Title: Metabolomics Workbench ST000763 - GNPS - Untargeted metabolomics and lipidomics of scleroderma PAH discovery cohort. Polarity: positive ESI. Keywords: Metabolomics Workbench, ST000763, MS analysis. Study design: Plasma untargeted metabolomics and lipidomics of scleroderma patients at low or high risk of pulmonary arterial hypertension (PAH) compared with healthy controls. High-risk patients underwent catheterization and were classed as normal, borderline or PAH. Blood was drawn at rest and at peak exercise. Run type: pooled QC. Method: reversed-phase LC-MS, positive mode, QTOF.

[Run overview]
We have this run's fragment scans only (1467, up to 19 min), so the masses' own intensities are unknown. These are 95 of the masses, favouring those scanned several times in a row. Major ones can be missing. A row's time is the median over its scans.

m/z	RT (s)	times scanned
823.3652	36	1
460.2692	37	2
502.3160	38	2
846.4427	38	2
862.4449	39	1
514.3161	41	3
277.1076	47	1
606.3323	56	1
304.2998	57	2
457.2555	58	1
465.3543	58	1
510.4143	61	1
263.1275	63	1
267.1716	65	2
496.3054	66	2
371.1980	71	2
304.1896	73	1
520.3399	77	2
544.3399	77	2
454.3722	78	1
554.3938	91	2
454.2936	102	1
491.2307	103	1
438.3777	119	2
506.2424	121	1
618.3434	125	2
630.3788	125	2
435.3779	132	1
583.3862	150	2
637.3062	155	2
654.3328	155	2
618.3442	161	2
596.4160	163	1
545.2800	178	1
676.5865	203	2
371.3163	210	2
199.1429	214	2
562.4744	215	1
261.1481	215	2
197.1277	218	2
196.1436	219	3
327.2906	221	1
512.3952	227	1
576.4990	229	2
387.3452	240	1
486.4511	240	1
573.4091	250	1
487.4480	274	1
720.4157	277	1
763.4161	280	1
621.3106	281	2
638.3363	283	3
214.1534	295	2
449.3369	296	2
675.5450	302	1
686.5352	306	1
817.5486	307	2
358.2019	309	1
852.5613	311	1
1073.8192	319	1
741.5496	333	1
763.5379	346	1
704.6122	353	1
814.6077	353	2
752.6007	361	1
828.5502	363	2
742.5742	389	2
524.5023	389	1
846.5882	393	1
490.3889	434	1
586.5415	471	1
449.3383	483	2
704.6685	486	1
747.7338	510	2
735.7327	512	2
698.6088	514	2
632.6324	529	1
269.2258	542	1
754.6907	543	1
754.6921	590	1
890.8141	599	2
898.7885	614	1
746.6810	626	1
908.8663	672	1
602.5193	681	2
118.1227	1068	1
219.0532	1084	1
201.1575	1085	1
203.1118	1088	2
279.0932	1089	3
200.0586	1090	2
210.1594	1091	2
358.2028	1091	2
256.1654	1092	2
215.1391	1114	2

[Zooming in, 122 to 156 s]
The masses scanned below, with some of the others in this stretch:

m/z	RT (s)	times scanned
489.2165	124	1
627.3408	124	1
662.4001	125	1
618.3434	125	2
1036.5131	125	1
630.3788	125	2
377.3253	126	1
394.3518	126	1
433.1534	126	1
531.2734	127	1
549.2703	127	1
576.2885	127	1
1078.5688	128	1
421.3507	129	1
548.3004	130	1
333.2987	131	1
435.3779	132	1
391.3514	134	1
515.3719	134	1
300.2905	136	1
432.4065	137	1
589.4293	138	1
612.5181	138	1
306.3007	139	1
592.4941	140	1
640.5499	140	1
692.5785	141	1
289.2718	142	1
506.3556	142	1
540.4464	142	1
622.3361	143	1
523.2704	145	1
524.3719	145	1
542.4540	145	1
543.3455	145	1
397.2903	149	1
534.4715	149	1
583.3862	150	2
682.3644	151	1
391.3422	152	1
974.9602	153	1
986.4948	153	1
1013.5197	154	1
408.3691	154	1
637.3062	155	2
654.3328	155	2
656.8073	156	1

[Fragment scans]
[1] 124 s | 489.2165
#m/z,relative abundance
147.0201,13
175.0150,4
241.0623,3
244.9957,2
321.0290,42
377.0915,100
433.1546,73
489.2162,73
Tentative composition C23H39O7P2+. Another ion of the same compound would help confirm this.
Peaks:
147.0201 = C5H8O3P+
321.0290 = C11H15O7P2+
377.0915 = C15H23O7P2+
433.1546 = C19H31O7P2+ loss of C4H8
489.2162 = precursor

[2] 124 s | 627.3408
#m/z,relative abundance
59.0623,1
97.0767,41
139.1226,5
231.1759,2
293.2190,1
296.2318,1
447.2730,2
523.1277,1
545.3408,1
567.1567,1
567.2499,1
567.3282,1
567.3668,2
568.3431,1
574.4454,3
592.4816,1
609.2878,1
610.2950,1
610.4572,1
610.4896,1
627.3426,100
Low-mass fragments fit 139.1226 C8H15N2+, 97.0767 C5H9N2+.

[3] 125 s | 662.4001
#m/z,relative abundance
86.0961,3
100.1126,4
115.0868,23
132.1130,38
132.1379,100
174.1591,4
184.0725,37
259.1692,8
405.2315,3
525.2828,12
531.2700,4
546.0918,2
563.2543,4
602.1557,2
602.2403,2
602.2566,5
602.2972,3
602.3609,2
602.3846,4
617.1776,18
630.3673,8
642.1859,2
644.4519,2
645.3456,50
Tentative composition C33H61NO10P+. This scan alone may not settle the call.
Peaks:
132.1379 = C7H18NO+
184.0725 = C5H15NO4P+
259.1692 = C17H23O2+
525.2828 = C24H46O10P+
602.3846 = C31H57NO8P+ loss of C2H4O2

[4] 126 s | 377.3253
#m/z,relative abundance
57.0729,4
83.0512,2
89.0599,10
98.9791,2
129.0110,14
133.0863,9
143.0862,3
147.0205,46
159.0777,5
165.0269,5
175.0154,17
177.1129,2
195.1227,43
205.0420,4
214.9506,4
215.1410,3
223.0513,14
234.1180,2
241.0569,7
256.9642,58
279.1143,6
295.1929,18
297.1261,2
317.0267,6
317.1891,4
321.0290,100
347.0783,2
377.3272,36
Tentative composition C21H45O5+.

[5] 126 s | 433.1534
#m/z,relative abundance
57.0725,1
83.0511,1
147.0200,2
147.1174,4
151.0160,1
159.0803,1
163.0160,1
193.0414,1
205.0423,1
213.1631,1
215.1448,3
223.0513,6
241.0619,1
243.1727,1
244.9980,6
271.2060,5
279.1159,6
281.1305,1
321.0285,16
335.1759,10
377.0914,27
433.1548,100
Tentative composition C24H27NaO4P+. Another ion of the same compound would help confirm this.
Peaks:
147.1174 = C11H15+
159.0803 = C11H11O+
244.9980 = C10H7NaO4P+
321.0285 = C16H11NaO4P+
377.0914 = C20H19NaO4P+ loss of C4H8
433.1548 = precursor

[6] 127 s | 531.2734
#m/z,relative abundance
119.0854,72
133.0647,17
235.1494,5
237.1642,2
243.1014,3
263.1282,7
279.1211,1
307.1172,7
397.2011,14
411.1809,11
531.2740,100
Tentative composition C33H39O6+. Another ion of the same compound would help confirm this.
Peaks:
119.0854 = C9H11+
133.0647 = C9H9O+
235.1494 = C18H19+
243.1014 = C15H15O3+
263.1282 = C15H19O4+
307.1172 = C16H19O6+
397.2011 = C24H29O5+
411.1809 = C24H27O6+
531.2740 = precursor

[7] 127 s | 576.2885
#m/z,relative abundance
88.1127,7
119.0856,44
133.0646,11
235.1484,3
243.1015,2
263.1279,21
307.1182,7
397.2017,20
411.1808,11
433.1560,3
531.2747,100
Low-mass fragments fit 119.0856 C9H11+, 88.1127 C5H14N+.

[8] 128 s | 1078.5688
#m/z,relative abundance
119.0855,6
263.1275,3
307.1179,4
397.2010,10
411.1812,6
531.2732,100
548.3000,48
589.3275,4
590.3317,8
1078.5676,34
Tentative composition C66H80NO12+. Another ion of the same compound would help confirm this. Much of the strong signal is not assigned to this ion.

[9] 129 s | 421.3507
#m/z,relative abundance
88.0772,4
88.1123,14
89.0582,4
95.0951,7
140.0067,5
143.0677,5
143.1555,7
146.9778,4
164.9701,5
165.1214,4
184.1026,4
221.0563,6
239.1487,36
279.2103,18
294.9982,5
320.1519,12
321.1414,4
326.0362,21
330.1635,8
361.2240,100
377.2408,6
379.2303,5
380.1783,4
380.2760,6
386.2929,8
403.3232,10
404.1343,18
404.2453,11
Tentative composition C23H49O6+. This scan alone may not settle the call.

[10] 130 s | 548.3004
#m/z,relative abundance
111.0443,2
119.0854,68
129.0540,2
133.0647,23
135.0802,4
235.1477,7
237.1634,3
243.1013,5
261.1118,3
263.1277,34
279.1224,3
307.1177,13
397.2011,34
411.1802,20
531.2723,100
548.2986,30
C33H42NO6+; most likely C33H38O6 as [M+NH4]+. No structure assigned.
Peaks:
119.0854 = C9H11+
133.0647 = C9H9O+
235.1477 = C18H19+
243.1013 = C15H15O3+
263.1277 = C15H19O4+
307.1177 = C16H19O6+
397.2011 = C24H29O5+
411.1802 = C24H27O6+
531.2723 = C33H39O6+ loss of NH3
548.2986 = precursor

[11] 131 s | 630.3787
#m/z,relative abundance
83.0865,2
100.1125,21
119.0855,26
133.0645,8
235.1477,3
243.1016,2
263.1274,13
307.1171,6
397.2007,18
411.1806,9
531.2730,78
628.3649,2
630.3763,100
Low-mass fragments fit 119.0855 C9H11+, 100.1125 C6H14N+. Candidate ion formulas, none certain: C32H57NO9P+ 0.24; C39H52NO6+ 0.17.

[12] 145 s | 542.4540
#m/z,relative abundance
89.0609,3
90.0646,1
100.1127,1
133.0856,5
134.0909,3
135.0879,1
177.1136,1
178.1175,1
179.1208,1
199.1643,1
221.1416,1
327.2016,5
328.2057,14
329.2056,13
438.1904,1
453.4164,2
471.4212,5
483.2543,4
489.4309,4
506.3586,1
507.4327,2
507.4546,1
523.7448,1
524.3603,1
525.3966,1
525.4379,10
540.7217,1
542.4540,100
Tentative composition C28H62NO8+. What was isolated is the M+2 isotope of that ion.

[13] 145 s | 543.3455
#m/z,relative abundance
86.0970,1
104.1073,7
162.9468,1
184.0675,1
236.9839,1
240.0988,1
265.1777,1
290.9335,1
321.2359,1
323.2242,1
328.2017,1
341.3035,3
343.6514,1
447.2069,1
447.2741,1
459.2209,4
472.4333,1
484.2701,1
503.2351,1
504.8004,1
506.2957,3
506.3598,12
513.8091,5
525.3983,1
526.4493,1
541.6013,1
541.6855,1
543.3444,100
Low-mass fragments fit 104.1073 C5H14NO+, 86.0970 C5H12N+. Commonly read as 104.1073 (choline), though other structures fit.

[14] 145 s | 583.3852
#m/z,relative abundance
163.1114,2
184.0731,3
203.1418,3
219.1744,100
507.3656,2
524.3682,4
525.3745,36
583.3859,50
Tentative composition C33H51N4O5+.
Structure candidates for C33H47N3O5 [M+NH4]+, most likely first:
CC(C)(C)c1cc(Cn2c(=O)[nH]c(=O)n(Cc3cc(C(C)(C)C)c(O)c(C(C)(C)C)c3)c2=O)cc(C(C)(C)C)c1O (46%)
none of these (54%)
Peaks:
219.1744 = C15H23O+
583.3859 = precursor

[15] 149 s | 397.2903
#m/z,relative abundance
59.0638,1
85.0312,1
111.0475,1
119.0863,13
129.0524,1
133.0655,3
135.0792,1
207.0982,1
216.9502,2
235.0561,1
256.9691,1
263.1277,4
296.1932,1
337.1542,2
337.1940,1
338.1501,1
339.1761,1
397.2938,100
Tentative composition C21H42NaO5+. Another ion of the same compound would help confirm this.
Peaks:
119.0863 = C9H11+
133.0655 = C9H9O+
135.0792 = C7H12NaO+
397.2938 = precursor

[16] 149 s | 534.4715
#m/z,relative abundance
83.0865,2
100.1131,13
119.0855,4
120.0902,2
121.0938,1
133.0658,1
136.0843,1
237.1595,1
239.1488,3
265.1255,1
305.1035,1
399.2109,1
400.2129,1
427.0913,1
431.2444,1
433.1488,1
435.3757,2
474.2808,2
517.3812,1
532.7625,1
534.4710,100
Low-mass fragments fit 119.0855 C9H11+, 100.1131 C6H14N+, 83.0865 C6H11+. Candidate ion formulas, none certain: C30H64NO6+ 0.19.

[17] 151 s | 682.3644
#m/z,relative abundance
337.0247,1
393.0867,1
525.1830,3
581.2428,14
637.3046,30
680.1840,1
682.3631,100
Precursor loses C2H7N to 637.3046. Candidate ion formulas, none certain: C31H56NO15+ 0.34.

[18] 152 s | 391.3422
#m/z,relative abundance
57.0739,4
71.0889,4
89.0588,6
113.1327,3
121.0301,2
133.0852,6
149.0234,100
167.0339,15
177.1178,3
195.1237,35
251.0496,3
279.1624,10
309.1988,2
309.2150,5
Ion formula C22H47O5+; adduct and structure open. This scan alone may not settle the call.

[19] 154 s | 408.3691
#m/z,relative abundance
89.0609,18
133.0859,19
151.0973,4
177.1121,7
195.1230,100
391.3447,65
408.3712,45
Tentatively 2-[2-[2-(2-tetradecoxyethoxy)ethoxy]ethoxy]ethanol, CCCCCCCCCCCCCCOCCOCCOCCOCCO or a related isomer (C22H46O5, [M+NH4]+).
Peaks:
151.0973 = C6H15O4+
195.1230 = C8H19O5+
391.3447 = C22H47O5+ loss of NH3
408.3712 = precursor

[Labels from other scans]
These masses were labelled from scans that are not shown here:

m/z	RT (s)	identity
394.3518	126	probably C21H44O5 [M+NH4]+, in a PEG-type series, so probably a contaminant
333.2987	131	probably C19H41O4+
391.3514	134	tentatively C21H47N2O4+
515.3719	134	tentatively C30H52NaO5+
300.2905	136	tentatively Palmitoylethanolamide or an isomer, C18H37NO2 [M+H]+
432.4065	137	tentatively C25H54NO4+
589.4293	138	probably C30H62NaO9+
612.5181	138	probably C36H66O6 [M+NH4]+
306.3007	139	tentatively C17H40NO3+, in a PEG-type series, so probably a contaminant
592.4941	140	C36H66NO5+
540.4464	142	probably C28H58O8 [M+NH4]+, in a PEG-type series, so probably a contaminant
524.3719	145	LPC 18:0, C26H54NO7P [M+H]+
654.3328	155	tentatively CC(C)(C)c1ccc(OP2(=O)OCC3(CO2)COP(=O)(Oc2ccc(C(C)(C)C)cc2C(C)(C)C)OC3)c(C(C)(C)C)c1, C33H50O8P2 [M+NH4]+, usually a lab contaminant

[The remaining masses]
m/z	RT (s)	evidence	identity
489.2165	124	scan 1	tentatively C23H39O7P2+
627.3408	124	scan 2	unlabelled
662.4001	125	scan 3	tentatively C33H61NO10P+
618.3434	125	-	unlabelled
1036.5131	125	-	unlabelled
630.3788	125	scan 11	unlabelled
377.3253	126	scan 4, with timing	probably [M+H]+ of the molecule that gives 394.3518 (C21H44O5), in a PEG-type series, so probably a contaminant
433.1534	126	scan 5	tentatively C24H27NaO4P+
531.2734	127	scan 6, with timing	probably [M+H]+ of the molecule that gives 548.3004 (C33H38O6)
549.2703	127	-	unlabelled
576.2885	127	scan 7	unlabelled
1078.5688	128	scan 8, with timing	probably [2M+NH4]+ of the molecule that gives 548.3004 (C33H38O6)
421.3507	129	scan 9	tentatively C23H49O6+
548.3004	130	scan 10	probably C33H38O6 [M+NH4]+
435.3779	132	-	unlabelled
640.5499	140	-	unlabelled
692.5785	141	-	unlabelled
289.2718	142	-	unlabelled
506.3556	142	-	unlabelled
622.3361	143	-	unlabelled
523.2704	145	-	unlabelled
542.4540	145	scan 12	perhaps an isotope peak of C28H62NO8+
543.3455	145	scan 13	unlabelled
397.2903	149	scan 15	tentatively C21H42NaO5+
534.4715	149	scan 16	unlabelled
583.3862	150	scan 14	tentatively C33H51N4O5+
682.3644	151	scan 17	unlabelled
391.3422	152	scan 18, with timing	probably [M+H]+ of the molecule that gives 408.3691 (C22H46O5), usually a lab contaminant
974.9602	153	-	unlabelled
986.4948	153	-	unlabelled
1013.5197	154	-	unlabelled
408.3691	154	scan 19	tentatively 2-[2-[2-(2-tetradecoxyethoxy)ethoxy]ethoxy]ethanol or an isomer, C22H46O5 [M+NH4]+, usually a lab contaminant
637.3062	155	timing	probably [M+H]+ of the molecule that gives 654.3328 (C33H50O8P2), usually a lab contaminant
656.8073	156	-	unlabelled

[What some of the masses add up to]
- At 126 s, 2 masses probably come from one molecule, C21H44O5, in a PEG-type series, so probably a contaminant: 394.3518 [M+NH4]+ and 377.3253 [M+H]+.
- At 130 s, 3 masses probably come from one molecule, C33H38O6: 548.3004 [M+NH4]+, 531.2734 [M+H]+ and 1078.5688 [2M+NH4]+.
- At 154 s, 2 masses probably come from one molecule, tentatively 2-[2-[2-(2-tetradecoxyethoxy)ethoxy]ethoxy]ethanol or an isomer (C22H46O5), usually a lab contaminant: 408.3691 [M+NH4]+ and 391.3422 [M+H]+.
- At 155 s, 2 masses probably come from one molecule, tentatively CC(C)(C)c1ccc(OP2(=O)OCC3(CO2)COP(=O)(Oc2ccc(C(C)(C)C)cc2C(C)(C)C)OC3)c(C(C)(C)C)c1 (C33H50O8P2), usually a lab contaminant: 654.3328 [M+NH4]+ and 637.3062 [M+H]+.